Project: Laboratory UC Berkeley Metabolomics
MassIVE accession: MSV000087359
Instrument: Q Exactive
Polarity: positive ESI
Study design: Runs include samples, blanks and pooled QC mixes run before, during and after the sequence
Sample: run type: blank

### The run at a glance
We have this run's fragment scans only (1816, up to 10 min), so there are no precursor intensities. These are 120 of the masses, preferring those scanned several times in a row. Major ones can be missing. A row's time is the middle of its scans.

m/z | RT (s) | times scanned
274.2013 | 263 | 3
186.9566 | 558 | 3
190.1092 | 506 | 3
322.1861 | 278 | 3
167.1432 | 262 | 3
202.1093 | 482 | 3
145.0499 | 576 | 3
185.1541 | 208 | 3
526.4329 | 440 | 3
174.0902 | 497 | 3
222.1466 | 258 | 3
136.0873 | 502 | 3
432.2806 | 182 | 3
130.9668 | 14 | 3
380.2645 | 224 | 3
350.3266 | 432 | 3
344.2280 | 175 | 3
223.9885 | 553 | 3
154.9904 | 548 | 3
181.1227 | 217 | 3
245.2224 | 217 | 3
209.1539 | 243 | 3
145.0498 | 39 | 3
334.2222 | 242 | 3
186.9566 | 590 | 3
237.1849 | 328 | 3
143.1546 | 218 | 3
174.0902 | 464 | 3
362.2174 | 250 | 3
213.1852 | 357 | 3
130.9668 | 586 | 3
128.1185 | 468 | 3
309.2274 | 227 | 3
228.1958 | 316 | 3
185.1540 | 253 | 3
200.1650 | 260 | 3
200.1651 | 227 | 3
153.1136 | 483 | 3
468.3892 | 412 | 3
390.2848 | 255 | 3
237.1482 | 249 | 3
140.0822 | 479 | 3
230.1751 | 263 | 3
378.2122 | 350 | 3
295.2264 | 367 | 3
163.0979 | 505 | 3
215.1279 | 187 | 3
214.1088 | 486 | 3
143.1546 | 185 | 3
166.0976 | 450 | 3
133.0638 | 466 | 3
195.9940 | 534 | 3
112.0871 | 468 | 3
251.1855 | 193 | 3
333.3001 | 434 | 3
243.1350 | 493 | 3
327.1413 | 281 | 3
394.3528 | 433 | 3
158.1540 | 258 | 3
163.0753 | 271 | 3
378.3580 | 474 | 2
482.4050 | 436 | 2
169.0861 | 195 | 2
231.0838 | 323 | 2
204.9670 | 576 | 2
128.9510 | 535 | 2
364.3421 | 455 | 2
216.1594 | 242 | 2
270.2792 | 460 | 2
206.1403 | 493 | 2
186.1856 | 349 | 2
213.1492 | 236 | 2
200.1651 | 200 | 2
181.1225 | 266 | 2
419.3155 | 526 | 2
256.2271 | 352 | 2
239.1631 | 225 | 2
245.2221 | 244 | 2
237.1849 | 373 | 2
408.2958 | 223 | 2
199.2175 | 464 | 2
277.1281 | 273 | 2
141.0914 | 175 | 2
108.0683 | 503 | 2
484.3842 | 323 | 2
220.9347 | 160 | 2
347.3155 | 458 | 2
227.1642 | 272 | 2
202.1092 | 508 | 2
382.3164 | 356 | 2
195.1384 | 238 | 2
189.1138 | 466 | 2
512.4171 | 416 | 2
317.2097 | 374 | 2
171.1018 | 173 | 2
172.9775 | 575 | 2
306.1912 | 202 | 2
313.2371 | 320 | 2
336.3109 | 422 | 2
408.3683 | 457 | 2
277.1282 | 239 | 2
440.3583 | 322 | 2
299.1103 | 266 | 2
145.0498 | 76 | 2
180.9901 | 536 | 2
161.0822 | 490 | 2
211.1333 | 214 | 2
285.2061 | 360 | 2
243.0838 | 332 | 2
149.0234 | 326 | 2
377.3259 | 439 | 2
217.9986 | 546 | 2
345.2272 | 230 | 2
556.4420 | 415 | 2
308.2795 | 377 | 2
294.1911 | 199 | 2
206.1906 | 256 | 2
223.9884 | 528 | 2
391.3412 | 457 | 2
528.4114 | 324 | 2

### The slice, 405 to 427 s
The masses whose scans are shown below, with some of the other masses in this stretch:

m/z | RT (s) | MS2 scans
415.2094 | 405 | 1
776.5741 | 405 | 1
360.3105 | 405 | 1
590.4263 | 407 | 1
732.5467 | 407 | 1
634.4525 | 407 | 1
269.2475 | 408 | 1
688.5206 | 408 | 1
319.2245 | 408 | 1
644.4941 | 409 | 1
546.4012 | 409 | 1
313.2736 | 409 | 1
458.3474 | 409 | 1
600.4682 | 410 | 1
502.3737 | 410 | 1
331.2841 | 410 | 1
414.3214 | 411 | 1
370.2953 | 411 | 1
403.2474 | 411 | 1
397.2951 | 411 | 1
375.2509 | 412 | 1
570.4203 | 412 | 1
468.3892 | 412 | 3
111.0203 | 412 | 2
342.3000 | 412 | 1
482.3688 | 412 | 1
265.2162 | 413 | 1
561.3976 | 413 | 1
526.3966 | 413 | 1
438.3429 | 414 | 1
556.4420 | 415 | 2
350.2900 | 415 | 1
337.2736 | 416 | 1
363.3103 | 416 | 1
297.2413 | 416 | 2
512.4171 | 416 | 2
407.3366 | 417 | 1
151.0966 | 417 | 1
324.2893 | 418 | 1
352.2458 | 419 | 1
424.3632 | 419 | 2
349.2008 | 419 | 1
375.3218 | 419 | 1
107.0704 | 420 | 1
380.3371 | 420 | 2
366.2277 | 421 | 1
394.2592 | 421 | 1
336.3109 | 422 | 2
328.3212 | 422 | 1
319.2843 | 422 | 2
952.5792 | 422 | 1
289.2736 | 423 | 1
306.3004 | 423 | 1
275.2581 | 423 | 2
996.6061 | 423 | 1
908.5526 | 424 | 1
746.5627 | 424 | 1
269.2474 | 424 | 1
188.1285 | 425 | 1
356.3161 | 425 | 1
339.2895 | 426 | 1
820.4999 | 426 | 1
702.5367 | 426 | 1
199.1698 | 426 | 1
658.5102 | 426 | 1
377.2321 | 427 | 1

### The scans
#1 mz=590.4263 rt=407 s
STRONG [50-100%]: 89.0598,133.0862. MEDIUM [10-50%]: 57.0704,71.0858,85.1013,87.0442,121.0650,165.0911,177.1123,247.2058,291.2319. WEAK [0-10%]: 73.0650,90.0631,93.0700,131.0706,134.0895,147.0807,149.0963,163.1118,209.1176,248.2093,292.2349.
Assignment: [M+NH4]+ of C31H56O9; a weak lead is CCCCCCCCCc1ccc(OCCOCCOCCOCCOCCOCCOCCOCCO)cc1 or something close to it. Estimated probability 0.53. Likely class: Phenol ethers.
Annotated peaks:
291.2319: C19H31O2+
247.2058: C17H27O+
165.0911: C10H13O2+
149.0963: C10H13O+
147.0807: C10H11O+
131.0706: C6H11O3+
121.0650: C8H9O+
87.0442: C4H7O2+
85.1013: C6H13+
71.0858: C5H11+
57.0704: C4H9+
Ranked candidates for C31H56O9 [M+NH4]+:
CCCCCCCCCc1ccc(OCCOCCOCCOCCOCCOCCOCCOCCO)cc1: 0.42
CCCCCCC(C)(C)c1ccc(OCCOCCOCCOCCOCCOCCOCCOCCO)cc1: 0.07
CCC(C)CCC(CC)c1ccc(OCCOCCOCCOCCOCCOCCOCCOCCO)cc1: 0.03
other: 0.48

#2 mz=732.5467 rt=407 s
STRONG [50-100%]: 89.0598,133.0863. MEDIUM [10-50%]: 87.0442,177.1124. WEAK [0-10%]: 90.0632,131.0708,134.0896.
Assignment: [M+NH4]+ of C36H74O13; a weak lead is CCCCCCCCCCCCOCCOCCOCCOCCOCCOCCOCCOCCOCCOCCOCCOCCO or something close to it. Estimated probability 0.53. Likely class: Organooxygen compounds.
Annotated peaks:
177.1124: C8H17O4+
133.0863: C6H13O3+
89.0598: C4H9O2+
87.0442: C4H7O2+

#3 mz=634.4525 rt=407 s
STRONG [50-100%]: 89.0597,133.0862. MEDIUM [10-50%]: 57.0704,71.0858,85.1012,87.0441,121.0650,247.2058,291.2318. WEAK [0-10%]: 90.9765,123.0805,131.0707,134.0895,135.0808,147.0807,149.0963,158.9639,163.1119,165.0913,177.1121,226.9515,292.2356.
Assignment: Level 2: Nonoxynol-9 | C33H60O10 | [M+NH4]+ | CCCCCCCCCc1ccc(OCCOCCOCCOCCOCCOCCOCCOCCOCCO)cc1. Class: Benzenoids / Phenol ethers.
Annotated peaks:
291.2318: C19H31O2+
247.2058: C17H27O+
177.1121: C8H17O4+
165.0913: C10H13O2+
163.1119: C11H15O+
149.0963: C10H13O+
147.0807: C10H11O+
135.0808: C9H11O+
133.0862: C6H13O3+
131.0707: C6H11O3+
121.0650: C8H9O+
89.0597: C4H9O2+
87.0441: C4H7O2+
85.1012: C6H13+
71.0858: C5H11+
57.0704: C4H9+

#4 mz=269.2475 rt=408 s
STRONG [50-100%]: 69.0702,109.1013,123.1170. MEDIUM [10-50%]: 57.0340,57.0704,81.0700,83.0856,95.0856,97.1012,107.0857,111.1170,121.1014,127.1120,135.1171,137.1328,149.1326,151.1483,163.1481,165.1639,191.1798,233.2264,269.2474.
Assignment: Level 3: related to FA 16:1, with +CH2 (+14.0157 Da). That gives C17H32O2 ([M+H]+). Likely change: one more CH2 (methylated form or homolog). The scaffold is a hypothesis.
Annotated peaks:
269.2474: C17H33O2+ precursor
233.2264: C17H29+
191.1798: C14H23+
165.1639: C12H21+
151.1483: C11H19+
137.1328: C10H17+
135.1171: C10H15+
127.1120: C8H15O+
123.1170: C9H15+
121.1014: C9H13+
111.1170: C8H15+
109.1013: C8H13+
107.0857: C8H11+
97.1012: C7H13+
95.0856: C7H11+
83.0856: C6H11+
81.0700: C6H9+
69.0702: C5H9+
57.0704: C4H9+
57.0340: C3H5O+

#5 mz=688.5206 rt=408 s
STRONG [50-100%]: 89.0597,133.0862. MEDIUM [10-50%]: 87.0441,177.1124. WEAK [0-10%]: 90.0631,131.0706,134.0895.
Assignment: Likely formula C34H70O12 ([M+NH4]+, ion C34H74NO12+). Estimated probability 0.88. Likely class: Organooxygen compounds.
Annotated peaks:
177.1124: C8H17O4+
133.0862: C6H13O3+
89.0597: C4H9O2+
87.0441: C4H7O2+
Ranked candidates for C34H70O12 [M+NH4]+:
CCCCCCCCCCCCOCCOCCOCCOCCOCCOCCOCCOCCOCCOCCOCCO: 0.36
CCCCCCCCCCC(C)OCCOCCOCCOCCOCCOCCOCCOCCOCCOCCOCCO (in silico): 0.04
other: 0.60

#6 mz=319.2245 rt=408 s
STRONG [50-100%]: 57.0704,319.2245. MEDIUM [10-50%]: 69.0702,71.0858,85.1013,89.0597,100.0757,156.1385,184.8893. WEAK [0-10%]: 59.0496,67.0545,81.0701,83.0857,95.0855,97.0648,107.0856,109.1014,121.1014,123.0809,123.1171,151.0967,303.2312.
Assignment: Composition C18H32NaO3+; not identified further. This ion alone may not settle the call. Estimated probability 0.98.
Annotated peaks:
319.2245: C18H32NaO3+ precursor
123.1171: C9H15+
123.0809: C8H11O+
121.1014: C9H13+
109.1014: C8H13+
107.0856: C8H11+
97.0648: C6H9O+
95.0855: C7H11+
85.1013: C6H13+
83.0857: C6H11+
81.0701: C6H9+
71.0858: C5H11+
69.0702: C5H9+
67.0545: C5H7+
59.0496: C3H7O+
57.0704: C4H9+

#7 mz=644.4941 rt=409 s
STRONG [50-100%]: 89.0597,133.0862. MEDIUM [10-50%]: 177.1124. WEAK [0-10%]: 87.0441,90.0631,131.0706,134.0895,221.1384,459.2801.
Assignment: Likely formula C32H66O11 ([M+NH4]+, ion C32H70NO11+). Estimated probability 0.90. Likely class: Organooxygen compounds.
Annotated peaks:
459.2801: C20H43O11+
177.1124: C8H17O4+
133.0862: C6H13O3+
89.0597: C4H9O2+
87.0441: C4H7O2+
Ranked candidates for C32H66O11 [M+NH4]+:
CCCCCCCCCCCCOCCOCCOCCOCCOCCOCCOCCOCCOCCOCCO: 0.37
CC(C)CC(C)CC(CC(C)C)OCCOCCOCCOCCOCCOCCOCCOCCOCCOCCO: 0.06
CCCCCCCCCCC(C)OCCOCCOCCOCCOCCOCCOCCOCCOCCOCCO (in silico): 0.04
other: 0.53

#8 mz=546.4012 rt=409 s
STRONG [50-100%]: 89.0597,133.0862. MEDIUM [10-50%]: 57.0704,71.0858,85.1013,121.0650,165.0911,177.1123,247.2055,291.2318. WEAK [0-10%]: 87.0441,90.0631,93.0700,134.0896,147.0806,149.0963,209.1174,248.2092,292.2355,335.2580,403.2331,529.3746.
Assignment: [M+NH4]+ of C29H52O8; a weak lead is CCCCCCCCCc1ccc(OCCOCCOCCOCCOCCOCCOCCO)cc1 or something close to it. Estimated probability 0.52. Likely class: Benzene and substituted derivatives.
Annotated peaks:
529.3746: C29H53O8+
403.2331: C20H35O8+
291.2318: C19H31O2+
247.2055: C17H27O+
209.1174: C12H17O3+
165.0911: C10H13O2+
149.0963: C10H13O+
147.0806: C10H11O+
121.0650: C8H9O+
87.0441: C4H7O2+
85.1013: C6H13+
71.0858: C5H11+
57.0704: C4H9+
Ranked candidates for C29H52O8 [M+NH4]+:
CCCCCCCCCc1ccc(OCCOCCOCCOCCOCCOCCOCCO)cc1: 0.22
CCCCCCC(C)(C)c1ccc(OCCOCCOCCOCCOCCOCCOCCO)cc1: 0.18
other: 0.60

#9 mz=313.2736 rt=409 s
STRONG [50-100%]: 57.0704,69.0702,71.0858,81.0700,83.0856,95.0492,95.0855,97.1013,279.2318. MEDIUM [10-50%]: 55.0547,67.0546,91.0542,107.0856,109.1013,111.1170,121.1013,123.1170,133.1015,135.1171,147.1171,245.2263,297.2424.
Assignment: Composition C19H37O3+; not identified further. Estimated probability 1.00.
Annotated peaks:
297.2424: C18H33O3+
279.2318: C18H31O2+
245.2263: C18H29+
147.1171: C11H15+
135.1171: C10H15+
133.1015: C10H13+
123.1170: C9H15+
121.1013: C9H13+
111.1170: C8H15+
109.1013: C8H13+
107.0856: C8H11+
97.1013: C7H13+
95.0855: C7H11+
95.0492: C6H7O+
91.0542: C7H7+
83.0856: C6H11+
81.0700: C6H9+
71.0858: C5H11+
69.0702: C5H9+
67.0546: C5H7+
57.0704: C4H9+
55.0547: C4H7+

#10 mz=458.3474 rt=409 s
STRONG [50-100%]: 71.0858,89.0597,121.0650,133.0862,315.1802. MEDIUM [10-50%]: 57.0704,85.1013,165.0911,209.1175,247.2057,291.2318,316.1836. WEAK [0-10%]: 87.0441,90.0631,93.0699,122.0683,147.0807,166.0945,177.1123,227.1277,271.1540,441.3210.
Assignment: [M+NH4]+ of C25H44O6; a weak lead is CCCCCCCCCc1ccc(OCCOCCOCCOCCOCCO)cc1 or something close to it. Estimated probability 0.51. Likely class: Benzene and substituted derivatives.
Annotated peaks:
441.3210: C25H45O6+
315.1802: C16H27O6+
271.1540: C14H23O5+
247.2057: C17H27O+
227.1277: C12H19O4+
209.1175: C12H17O3+
165.0911: C10H13O2+
147.0807: C10H11O+
121.0650: C8H9O+
93.0699: C7H9+
87.0441: C4H7O2+
85.1013: C6H13+
71.0858: C5H11+
57.0704: C4H9+
Ranked candidates for C25H44O6 [M+NH4]+:
CCCCCCCCCc1ccc(OCCOCCOCCOCCOCCO)cc1: 0.17
CCCCCCC(C)(C)c1ccc(OCCOCCOCCOCCOCCO)cc1: 0.13
other: 0.70

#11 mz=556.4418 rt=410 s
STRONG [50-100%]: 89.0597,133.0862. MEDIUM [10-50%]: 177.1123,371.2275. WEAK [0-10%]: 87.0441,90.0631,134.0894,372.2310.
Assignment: [M+NH4]+ of C28H58O9; probably Octaethylene glycol monododecyl ether, CCCCCCCCCCCCOCCOCCOCCOCCOCCOCCOCCOCCO or a near isomer. Estimated probability 0.74. Likely class: Organooxygen compounds.
Annotated peaks:
371.2275: C16H35O9+
177.1123: C8H17O4+
133.0862: C6H13O3+
89.0597: C4H9O2+
87.0441: C4H7O2+

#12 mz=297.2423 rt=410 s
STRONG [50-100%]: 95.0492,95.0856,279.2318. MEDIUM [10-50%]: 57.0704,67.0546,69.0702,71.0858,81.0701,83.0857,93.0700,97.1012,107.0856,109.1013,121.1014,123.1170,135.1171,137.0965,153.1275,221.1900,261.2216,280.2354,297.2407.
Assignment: Composition C18H33O3+; not identified further. Estimated probability 1.00.
Annotated peaks:
297.2407: C18H33O3+ precursor
279.2318: C18H31O2+
261.2216: C18H29O+
221.1900: C15H25O+
153.1275: C10H17O+
137.0965: C9H13O+
135.1171: C10H15+
123.1170: C9H15+
121.1014: C9H13+
109.1013: C8H13+
107.0856: C8H11+
97.1012: C7H13+
95.0856: C7H11+
95.0492: C6H7O+
93.0700: C7H9+
83.0857: C6H11+
81.0701: C6H9+
71.0858: C5H11+
69.0702: C5H9+
67.0546: C5H7+
57.0704: C4H9+

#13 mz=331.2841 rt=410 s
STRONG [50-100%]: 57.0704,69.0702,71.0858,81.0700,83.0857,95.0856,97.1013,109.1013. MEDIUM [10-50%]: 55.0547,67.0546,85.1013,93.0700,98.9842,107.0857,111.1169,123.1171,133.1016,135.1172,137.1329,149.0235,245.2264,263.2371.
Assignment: Likely formula C19H38O4 ([M+H]+, ion C19H39O4+). Estimated probability 0.97. Likely class: Fatty Acyls.
Annotated peaks:
263.2371: C18H31O+
245.2264: C18H29+
137.1329: C10H17+
135.1172: C10H15+
133.1016: C10H13+
123.1171: C9H15+
111.1169: C8H15+
109.1013: C8H13+
107.0857: C8H11+
97.1013: C7H13+
95.0856: C7H11+
93.0700: C7H9+
85.1013: C6H13+
83.0857: C6H11+
81.0700: C6H9+
71.0858: C5H11+
69.0702: C5H9+
67.0546: C5H7+
57.0704: C4H9+
55.0547: C4H7+
Ranked candidates for C19H38O4 [M+H]+:
methyl 9,18-dihydroxyoctadecanoate, COC(=O)CCCCCCCC(O)CCCCCCCCCO: 0.18
methyl 10,18-dihydroxyoctadecanoate, COC(=O)CCCCCCCCC(O)CCCCCCCCO: 0.16
methyl 9,10-dihydroxyoctadecanoate, CCCCCCCCC(O)C(O)CCCCCCCC(=O)OC: 0.04
other: 0.62

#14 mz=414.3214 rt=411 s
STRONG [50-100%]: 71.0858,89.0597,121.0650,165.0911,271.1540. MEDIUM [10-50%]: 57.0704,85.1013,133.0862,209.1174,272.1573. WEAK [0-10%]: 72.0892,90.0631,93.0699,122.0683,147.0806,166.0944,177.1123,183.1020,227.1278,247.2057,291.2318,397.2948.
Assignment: [M+NH4]+ of C23H40O5; a weak lead is nonoxynol 4, CCCCCCCCCc1ccc(OCCOCCOCCOCCO)cc1 or something close to it. Estimated probability 0.51.
Annotated peaks:
397.2948: C23H41O5+
271.1540: C14H23O5+
209.1174: C12H17O3+
183.1020: C10H15O3+
165.0911: C10H13O2+
147.0806: C10H11O+
121.0650: C8H9O+
93.0699: C7H9+
85.1013: C6H13+
71.0858: C5H11+
57.0704: C4H9+

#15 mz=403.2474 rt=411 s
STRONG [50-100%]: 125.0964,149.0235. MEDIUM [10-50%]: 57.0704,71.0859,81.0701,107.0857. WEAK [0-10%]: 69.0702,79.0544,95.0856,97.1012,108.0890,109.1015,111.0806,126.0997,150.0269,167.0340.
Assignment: Likely formula C24H34O5 ([M+H]+, ion C24H35O5+). Estimated probability 0.86. Likely class: Benzene and substituted derivatives.
Annotated peaks:
149.0235: C8H5O3+
125.0964: C8H13O+
107.0857: C8H11+
81.0701: C6H9+
71.0859: C5H11+
57.0704: C4H9+

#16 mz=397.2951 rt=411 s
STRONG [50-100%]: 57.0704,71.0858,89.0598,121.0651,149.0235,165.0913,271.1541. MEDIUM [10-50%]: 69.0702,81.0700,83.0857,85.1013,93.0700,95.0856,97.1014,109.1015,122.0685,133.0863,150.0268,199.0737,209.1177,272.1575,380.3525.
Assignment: Elutes with scan 14, and the two masses fit one molecule, C23H40O5, as [M+NH4]+ there and [M+H]+ here. The ion is then C23H41O5+.
Annotated peaks:
271.1541: C14H23O5+
209.1177: C12H17O3+
165.0913: C10H13O2+
149.0235: C8H5O3+
121.0651: C8H9O+
109.1015: C8H13+
97.1014: C7H13+
95.0856: C7H11+
93.0700: C7H9+
85.1013: C6H13+
83.0857: C6H11+
81.0700: C6H9+
71.0858: C5H11+
69.0702: C5H9+
57.0704: C4H9+
Ranked candidates for C23H40O5 [M+H]+:
nonoxynol 4, CCCCCCCCCc1ccc(OCCOCCOCCOCCO)cc1: 0.29
CCCCCCC(C)(C)c1ccc(OCCOCCOCCOCCO)cc1: 0.12
other: 0.59

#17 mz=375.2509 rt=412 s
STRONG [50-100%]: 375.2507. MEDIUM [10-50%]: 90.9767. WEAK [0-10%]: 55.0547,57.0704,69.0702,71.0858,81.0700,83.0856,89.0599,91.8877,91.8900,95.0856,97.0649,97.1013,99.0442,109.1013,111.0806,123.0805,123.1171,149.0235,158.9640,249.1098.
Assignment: Likely formula C21H36O4 ([M+Na]+, ion C21H36NaO4+). Estimated probability 0.92. Likely class: Phenol ethers. This ion alone may not settle the call.
Annotated peaks:
375.2507: C21H36NaO4+ precursor
249.1098: C12H18NaO4+
123.1171: C9H15+
123.0805: C8H11O+
111.0806: C7H11O+
109.1013: C8H13+
99.0442: C5H7O2+
97.1013: C7H13+
97.0649: C6H9O+
95.0856: C7H11+
83.0856: C6H11+
81.0700: C6H9+
71.0858: C5H11+
69.0702: C5H9+
57.0704: C4H9+
55.0547: C4H7+

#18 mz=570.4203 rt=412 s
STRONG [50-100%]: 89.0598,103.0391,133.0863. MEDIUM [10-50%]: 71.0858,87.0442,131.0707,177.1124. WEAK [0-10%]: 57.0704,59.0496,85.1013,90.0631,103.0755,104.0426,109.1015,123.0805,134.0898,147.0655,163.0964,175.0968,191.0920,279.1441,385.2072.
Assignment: Likely formula C28H56O10 ([M+NH4]+, ion C28H60NO10+). Estimated probability 0.97. Likely class: Carboxylic acids and derivatives.
Annotated peaks:
385.2072: C16H33O10+
191.0920: C8H15O5+
177.1124: C8H17O4+
163.0964: C7H15O4+
147.0655: C6H11O4+
133.0863: C6H13O3+
131.0707: C6H11O3+
123.0805: C8H11O+
109.1015: C8H13+
103.0755: C5H11O2+
103.0391: C4H7O3+
89.0598: C4H9O2+
87.0442: C4H7O2+
85.1013: C6H13+
71.0858: C5H11+
59.0496: C3H7O+
57.0704: C4H9+
Ranked candidates for C28H56O10 [M+NH4]+:
CCCCCCCCCCCCOC(=O)COCCOCCOCCOCCOCCOCCOCCO (in silico): 0.12
CCCCCCCCCCCCOCCOCCOCCOCCOCCOCCOCCOCC(=O)O: 0.05
other: 0.83

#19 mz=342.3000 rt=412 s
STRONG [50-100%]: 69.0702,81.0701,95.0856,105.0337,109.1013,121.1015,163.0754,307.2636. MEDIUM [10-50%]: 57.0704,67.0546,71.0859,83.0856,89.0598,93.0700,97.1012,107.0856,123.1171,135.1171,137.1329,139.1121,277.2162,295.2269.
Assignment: Likely formula C20H36O3 ([M+NH4]+, ion C20H40NO3+). Estimated probability 0.81.
Annotated peaks:
307.2636: C20H35O2+
139.1121: C9H15O+
137.1329: C10H17+
135.1171: C10H15+
123.1171: C9H15+
121.1015: C9H13+
109.1013: C8H13+
107.0856: C8H11+
105.0337: C7H5O+
97.1012: C7H13+
95.0856: C7H11+
93.0700: C7H9+
83.0856: C6H11+
81.0701: C6H9+
71.0859: C5H11+
69.0702: C5H9+
67.0546: C5H7+
57.0704: C4H9+

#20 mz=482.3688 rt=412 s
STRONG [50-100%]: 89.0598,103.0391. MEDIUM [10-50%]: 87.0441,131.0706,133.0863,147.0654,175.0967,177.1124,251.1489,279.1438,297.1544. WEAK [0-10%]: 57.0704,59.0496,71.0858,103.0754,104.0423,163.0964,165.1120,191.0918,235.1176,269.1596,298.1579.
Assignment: Likely formula C24H48O8 ([M+NH4]+, ion C24H52NO8+). Estimated probability 0.98. Likely class: Carboxylic acids and derivatives.
Annotated peaks:
297.1544: C12H25O8+
269.1596: C11H25O7+
251.1489: C11H23O6+
235.1176: C10H19O6+
191.0918: C8H15O5+
177.1124: C8H17O4+
175.0967: C8H15O4+
165.1120: C7H17O4+
163.0964: C7H15O4+
147.0654: C6H11O4+
133.0863: C6H13O3+
131.0706: C6H11O3+
103.0754: C5H11O2+
103.0391: C4H7O3+
89.0598: C4H9O2+
87.0441: C4H7O2+
71.0858: C5H11+
59.0496: C3H7O+
57.0704: C4H9+

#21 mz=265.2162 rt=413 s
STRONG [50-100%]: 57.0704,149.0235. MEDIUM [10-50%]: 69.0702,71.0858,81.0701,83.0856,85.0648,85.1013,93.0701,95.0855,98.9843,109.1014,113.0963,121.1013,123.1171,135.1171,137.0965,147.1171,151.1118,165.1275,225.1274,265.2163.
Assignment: Composition C17H29O2+; not identified further. Estimated probability 1.00.
Annotated peaks:
265.2163: C17H29O2+ precursor
165.1275: C11H17O+
151.1118: C10H15O+
147.1171: C11H15+
137.0965: C9H13O+
135.1171: C10H15+
123.1171: C9H15+
121.1013: C9H13+
113.0963: C7H13O+
109.1014: C8H13+
95.0855: C7H11+
93.0701: C7H9+
85.1013: C6H13+
85.0648: C5H9O+
83.0856: C6H11+
81.0701: C6H9+
71.0858: C5H11+
69.0702: C5H9+
57.0704: C4H9+

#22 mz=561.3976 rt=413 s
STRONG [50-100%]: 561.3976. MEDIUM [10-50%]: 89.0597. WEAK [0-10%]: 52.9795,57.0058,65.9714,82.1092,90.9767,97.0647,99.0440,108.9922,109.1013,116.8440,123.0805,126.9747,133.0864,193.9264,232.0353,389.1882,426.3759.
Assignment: Elutes with scan 11, and together they fit one molecule, C28H58O9, as [M+NH4]+ there and [M+Na]+ here. The ion is then C28H58NaO9+.

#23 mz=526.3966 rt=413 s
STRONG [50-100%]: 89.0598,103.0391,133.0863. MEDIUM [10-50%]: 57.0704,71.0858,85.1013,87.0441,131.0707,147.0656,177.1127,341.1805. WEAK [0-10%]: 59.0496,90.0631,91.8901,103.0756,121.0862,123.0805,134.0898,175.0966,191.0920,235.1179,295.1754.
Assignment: Likely formula C26H52O9 ([M+NH4]+, ion C26H56NO9+). Estimated probability 0.97. Likely class: Carboxylic acids and derivatives.
Annotated peaks:
341.1805: C14H29O9+
295.1754: C13H27O7+
191.0920: C8H15O5+
177.1127: C8H17O4+
175.0966: C8H15O4+
147.0656: C6H11O4+
133.0863: C6H13O3+
131.0707: C6H11O3+
121.0862: C5H13O3+
103.0756: C5H11O2+
103.0391: C4H7O3+
89.0598: C4H9O2+
87.0441: C4H7O2+
85.1013: C6H13+
71.0858: C5H11+
59.0496: C3H7O+
57.0704: C4H9+
Ranked candidates for C26H52O9 [M+NH4]+:
CCCCCCCCCCCCOC(=O)COCCOCCOCCOCCOCCOCCO (in silico): 0.12
other: 0.88

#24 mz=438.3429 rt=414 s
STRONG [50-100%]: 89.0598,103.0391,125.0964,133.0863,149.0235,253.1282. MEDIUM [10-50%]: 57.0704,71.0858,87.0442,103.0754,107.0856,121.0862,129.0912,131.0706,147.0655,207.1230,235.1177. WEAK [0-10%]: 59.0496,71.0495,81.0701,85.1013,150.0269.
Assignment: Tentative composition C22H48NO7+. Estimated probability 0.65.
Annotated peaks:
253.1282: C10H21O7+
235.1177: C10H19O6+
207.1230: C9H19O5+
147.0655: C6H11O4+
133.0863: C6H13O3+
131.0706: C6H11O3+
129.0912: C7H13O2+
125.0964: C8H13O+
121.0862: C5H13O3+
107.0856: C8H11+
103.0754: C5H11O2+
103.0391: C4H7O3+
89.0598: C4H9O2+
87.0442: C4H7O2+
85.1013: C6H13+
81.0701: C6H9+
71.0858: C5H11+
71.0495: C4H7O+
59.0496: C3H7O+
57.0704: C4H9+
Ranked candidates for C22H44O7 [M+NH4]+:
3,6,9,12,15-Pentaoxaheptacosanoicacid, CCCCCCCCCCCCOCCOCCOCCOCCOCC(=O)O: 0.17
CCCCCCCCCCCCOC(=O)COCCOCCOCCOCCO (in silico): 0.07
other: 0.76

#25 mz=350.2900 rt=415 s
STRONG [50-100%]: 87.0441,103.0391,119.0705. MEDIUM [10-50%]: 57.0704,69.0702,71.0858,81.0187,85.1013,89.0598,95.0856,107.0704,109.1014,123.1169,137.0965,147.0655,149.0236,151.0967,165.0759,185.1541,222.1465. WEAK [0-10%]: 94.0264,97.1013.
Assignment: Tentative composition C18H40NO5+. Estimated probability 0.83.
Annotated peaks:
185.1541: C11H21O2+
165.0759: C6H13O5+
151.0967: C6H15O4+
147.0655: C6H11O4+
137.0965: C9H13O+
123.1169: C9H15+
119.0705: C5H11O3+
109.1014: C8H13+
107.0704: C4H11O3+
103.0391: C4H7O3+
97.1013: C7H13+
95.0856: C7H11+
87.0441: C4H7O2+
85.1013: C6H13+
71.0858: C5H11+
69.0702: C5H9+
57.0704: C4H9+

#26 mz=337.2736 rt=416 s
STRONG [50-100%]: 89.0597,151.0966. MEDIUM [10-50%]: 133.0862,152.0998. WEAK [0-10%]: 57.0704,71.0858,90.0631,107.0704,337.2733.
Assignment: Likely formula C21H36O3 ([M+H]+, ion C21H37O3+). Much of the strong signal is not assigned to this ion.

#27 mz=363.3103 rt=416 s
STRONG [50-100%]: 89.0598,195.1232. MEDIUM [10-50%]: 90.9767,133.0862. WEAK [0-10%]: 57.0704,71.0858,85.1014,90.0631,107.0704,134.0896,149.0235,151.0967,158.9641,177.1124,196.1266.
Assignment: Likely formula C20H42O5 ([M+H]+, ion C20H43O5+). Estimated probability 0.98. Likely class: Organooxygen compounds.
Annotated peaks:
195.1232: C8H19O5+
151.0967: C6H15O4+
107.0704: C4H11O3+

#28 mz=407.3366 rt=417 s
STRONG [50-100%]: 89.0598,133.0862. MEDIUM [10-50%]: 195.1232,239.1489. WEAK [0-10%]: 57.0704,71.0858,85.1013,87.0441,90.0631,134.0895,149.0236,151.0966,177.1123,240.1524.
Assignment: [M+H]+ of C22H46O6. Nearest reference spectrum Laureth-5, CCCCCCCCCCCCOCCOCCOCCOCCOCCO; the fit is partial, so an isomer is as likely. The spectrum does not place double bonds or branches. (Organooxygen compounds).
Annotated peaks:
239.1489: C10H23O6+
195.1232: C8H19O5+
151.0966: C6H15O4+
85.1013: C6H13+
71.0858: C5H11+
57.0704: C4H9+

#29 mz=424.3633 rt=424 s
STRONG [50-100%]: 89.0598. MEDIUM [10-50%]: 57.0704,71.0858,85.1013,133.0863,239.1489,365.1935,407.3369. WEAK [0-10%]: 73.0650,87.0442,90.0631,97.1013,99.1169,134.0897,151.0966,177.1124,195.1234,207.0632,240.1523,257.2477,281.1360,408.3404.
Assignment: Elutes with scan 28, and the two masses fit one molecule, C22H46O6, as [M+H]+ there and [M+NH4]+ here. [M+NH4]+ of C22H46O6; probably Laureth-5, CCCCCCCCCCCCOCCOCCOCCOCCOCCO or a near isomer. Estimated probability 0.79. Likely class: Organooxygen compounds.
Annotated peaks:
407.3369: C22H47O6+
239.1489: C10H23O6+
151.0966: C6H15O4+
85.1013: C6H13+
71.0858: C5H11+
57.0704: C4H9+

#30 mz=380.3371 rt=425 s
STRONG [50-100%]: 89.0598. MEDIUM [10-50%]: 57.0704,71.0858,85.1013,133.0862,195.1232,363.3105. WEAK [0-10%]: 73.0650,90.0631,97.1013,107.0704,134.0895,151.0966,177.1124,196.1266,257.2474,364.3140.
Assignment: Elutes with scan 27, and the two masses fit one molecule, C20H42O5, as [M+H]+ there and [M+NH4]+ here. [M+NH4]+ of C20H42O5; probably 3,6,9,12-Tetraoxatetracosan-1-ol, CCCCCCCCCCCCOCCOCCOCCOCCO or a near isomer. Estimated probability 0.80. Likely class: Organooxygen compounds.
Annotated peaks:
363.3105: C20H43O5+
195.1232: C8H19O5+
151.0966: C6H15O4+
107.0704: C4H11O3+
85.1013: C6H13+
71.0858: C5H11+
57.0704: C4H9+

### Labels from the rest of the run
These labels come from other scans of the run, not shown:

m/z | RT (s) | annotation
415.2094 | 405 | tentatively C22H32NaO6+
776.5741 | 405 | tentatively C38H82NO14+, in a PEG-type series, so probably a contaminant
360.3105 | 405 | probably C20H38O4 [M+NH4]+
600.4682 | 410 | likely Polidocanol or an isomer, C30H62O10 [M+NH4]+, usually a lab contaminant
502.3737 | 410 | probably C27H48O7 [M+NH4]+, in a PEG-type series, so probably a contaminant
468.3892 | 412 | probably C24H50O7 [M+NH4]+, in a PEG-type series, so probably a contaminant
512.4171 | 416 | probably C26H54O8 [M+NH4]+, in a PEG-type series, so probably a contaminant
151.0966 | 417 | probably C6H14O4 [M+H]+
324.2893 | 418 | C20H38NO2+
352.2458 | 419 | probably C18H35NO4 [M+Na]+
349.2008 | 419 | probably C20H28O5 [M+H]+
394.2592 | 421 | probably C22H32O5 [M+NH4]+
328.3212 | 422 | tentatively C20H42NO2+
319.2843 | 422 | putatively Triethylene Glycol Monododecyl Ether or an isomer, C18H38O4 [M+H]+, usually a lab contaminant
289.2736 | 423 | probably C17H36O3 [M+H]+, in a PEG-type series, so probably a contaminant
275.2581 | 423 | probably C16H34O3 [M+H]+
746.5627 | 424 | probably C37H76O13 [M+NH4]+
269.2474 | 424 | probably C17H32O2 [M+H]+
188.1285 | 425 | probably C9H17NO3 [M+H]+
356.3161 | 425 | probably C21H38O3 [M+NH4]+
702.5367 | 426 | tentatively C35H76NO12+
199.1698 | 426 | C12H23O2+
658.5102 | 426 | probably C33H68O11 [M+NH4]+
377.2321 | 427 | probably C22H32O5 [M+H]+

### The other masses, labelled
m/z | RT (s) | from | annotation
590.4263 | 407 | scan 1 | tentatively CCCCCCCCCc1ccc(OCCOCCOCCOCCOCCOCCOCCOCCO)cc1 or an isomer, C31H56O9 [M+NH4]+, usually a lab contaminant
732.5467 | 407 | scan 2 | tentatively CCCCCCCCCCCCOCCOCCOCCOCCOCCOCCOCCOCCOCCOCCOCCOCCO or an isomer, C36H74O13 [M+NH4]+, usually a lab contaminant
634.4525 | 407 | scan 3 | putatively Nonoxynol-9, C33H60O10 [M+NH4]+, usually a lab contaminant
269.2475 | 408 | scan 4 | probably C17H32O2 [M+H]+
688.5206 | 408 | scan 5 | probably C34H70O12 [M+NH4]+, in a PEG-type series, so probably a contaminant
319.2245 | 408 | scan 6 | probably C18H32NaO3+
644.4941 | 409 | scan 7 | probably C32H66O11 [M+NH4]+, in a PEG-type series, so probably a contaminant
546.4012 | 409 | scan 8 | tentatively CCCCCCCCCc1ccc(OCCOCCOCCOCCOCCOCCOCCO)cc1 or an isomer, C29H52O8 [M+NH4]+, usually a lab contaminant
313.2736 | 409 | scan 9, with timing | probably [M+H-H2O]+ of the molecule that gives 331.2841 (C19H38O4)
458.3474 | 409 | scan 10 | tentatively CCCCCCCCCc1ccc(OCCOCCOCCOCCOCCO)cc1 or an isomer, C25H44O6 [M+NH4]+, usually a lab contaminant
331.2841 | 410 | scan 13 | probably C19H38O4 [M+H]+
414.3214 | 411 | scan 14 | tentatively nonoxynol 4 or an isomer, C23H40O5 [M+NH4]+, usually a lab contaminant
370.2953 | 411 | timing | probably [M+NH4]+ of the molecule that gives 375.2509 (C21H36O4)
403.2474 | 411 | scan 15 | probably C24H34O5 [M+H]+
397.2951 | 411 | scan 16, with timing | probably [M+H]+ of the molecule that gives 414.3214 (tentatively nonoxynol 4 or an isomer), usually a lab contaminant
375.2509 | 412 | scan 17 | probably C21H36O4 [M+Na]+
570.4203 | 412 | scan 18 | probably C28H56O10 [M+NH4]+
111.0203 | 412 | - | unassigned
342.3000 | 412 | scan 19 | probably C20H36O3 [M+NH4]+
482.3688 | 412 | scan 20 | probably C24H48O8 [M+NH4]+
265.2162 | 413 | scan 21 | C17H29O2+
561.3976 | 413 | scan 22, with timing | probably [M+Na]+ of the molecule that gives 556.4420 (likely Octaethylene glycol monododecyl ether or an isomer), usually a lab contaminant
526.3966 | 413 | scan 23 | probably C26H52O9 [M+NH4]+
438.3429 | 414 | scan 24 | tentatively C22H48NO7+
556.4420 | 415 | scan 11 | likely Octaethylene glycol monododecyl ether or an isomer, C28H58O9 [M+NH4]+, usually a lab contaminant
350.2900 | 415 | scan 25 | tentatively C18H40NO5+
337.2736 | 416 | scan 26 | probably C21H36O3 [M+H]+ (the spectrum may be mixed)
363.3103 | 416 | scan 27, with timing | probably [M+H]+ of the molecule that gives 380.3371 (likely 3,6,9,12-Tetraoxatetracosan-1-ol or an isomer), usually a lab contaminant
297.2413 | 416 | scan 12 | C18H33O3+
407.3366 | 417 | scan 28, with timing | probably [M+H]+ of the molecule that gives 424.3632 (likely Laureth-5 or an isomer), usually a lab contaminant
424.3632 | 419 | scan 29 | likely Laureth-5 or an isomer, C22H46O6 [M+NH4]+, usually a lab contaminant
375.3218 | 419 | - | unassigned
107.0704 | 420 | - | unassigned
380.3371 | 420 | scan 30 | likely 3,6,9,12-Tetraoxatetracosan-1-ol or an isomer, C20H42O5 [M+NH4]+, usually a lab contaminant
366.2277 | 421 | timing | probably [M+NH4]+ of the molecule that gives 349.2008 (C20H28O5)
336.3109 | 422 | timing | probably [M+NH4]+ of the molecule that gives 319.2843 (putatively Triethylene Glycol Monododecyl Ether or an isomer), usually a lab contaminant
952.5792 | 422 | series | probably an ethoxylated polymer, in a series with steps of C2H4O
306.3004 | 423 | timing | probably [M+NH4]+ of the molecule that gives 289.2736 (C17H36O3), in a PEG-type series, so probably a contaminant
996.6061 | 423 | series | probably an ethoxylated polymer, in a series with steps of C2H4O
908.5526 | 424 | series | probably an ethoxylated polymer, in a series with steps of C2H4O
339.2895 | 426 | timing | probably [M+H]+ of the molecule that gives 356.3161 (C21H38O3)
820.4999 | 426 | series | probably an ethoxylated polymer, in a series with steps of C2H4O

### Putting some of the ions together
- At 410 s, 2 masses probably come from one molecule, C19H38O4: 331.2841 [M+H]+ and 313.2736 [M+H-H2O]+.
- At 411 s, 2 masses probably come from one molecule, tentatively nonoxynol 4 or an isomer (C23H40O5), usually a lab contaminant: 414.3214 [M+NH4]+ and 397.2951 [M+H]+.
- At 412 s, 2 masses probably come from one molecule, C21H36O4: 375.2509 [M+Na]+ and 370.2953 [M+NH4]+.
- At 415 s, 2 masses probably come from one molecule, likely Octaethylene glycol monododecyl ether or an isomer (C28H58O9), usually a lab contaminant: 556.4420 [M+NH4]+ and 561.3976 [M+Na]+.
- At 419 s, 2 masses probably come from one molecule, likely Laureth-5 or an isomer (C22H46O6), usually a lab contaminant: 424.3632 [M+NH4]+ and 407.3366 [M+H]+.
- At 419 s, 2 masses probably come from one molecule, C20H28O5: 349.2008 [M+H]+ and 366.2277 [M+NH4]+.
- At 420 s, 2 masses probably come from one molecule, likely 3,6,9,12-Tetraoxatetracosan-1-ol or an isomer (C20H42O5), usually a lab contaminant: 380.3371 [M+NH4]+ and 363.3103 [M+H]+.
- At 422 s, 2 masses probably come from one molecule, putatively Triethylene Glycol Monododecyl Ether or an isomer (C18H38O4), usually a lab contaminant: 319.2843 [M+H]+ and 336.3109 [M+NH4]+.
- At 423 s, 2 masses probably come from one molecule, C17H36O3, in a PEG-type series, so probably a contaminant: 289.2736 [M+H]+ and 306.3004 [M+NH4]+.
- At 425 s, 2 masses probably come from one molecule, C21H38O3: 356.3161 [M+NH4]+ and 339.2895 [M+H]+.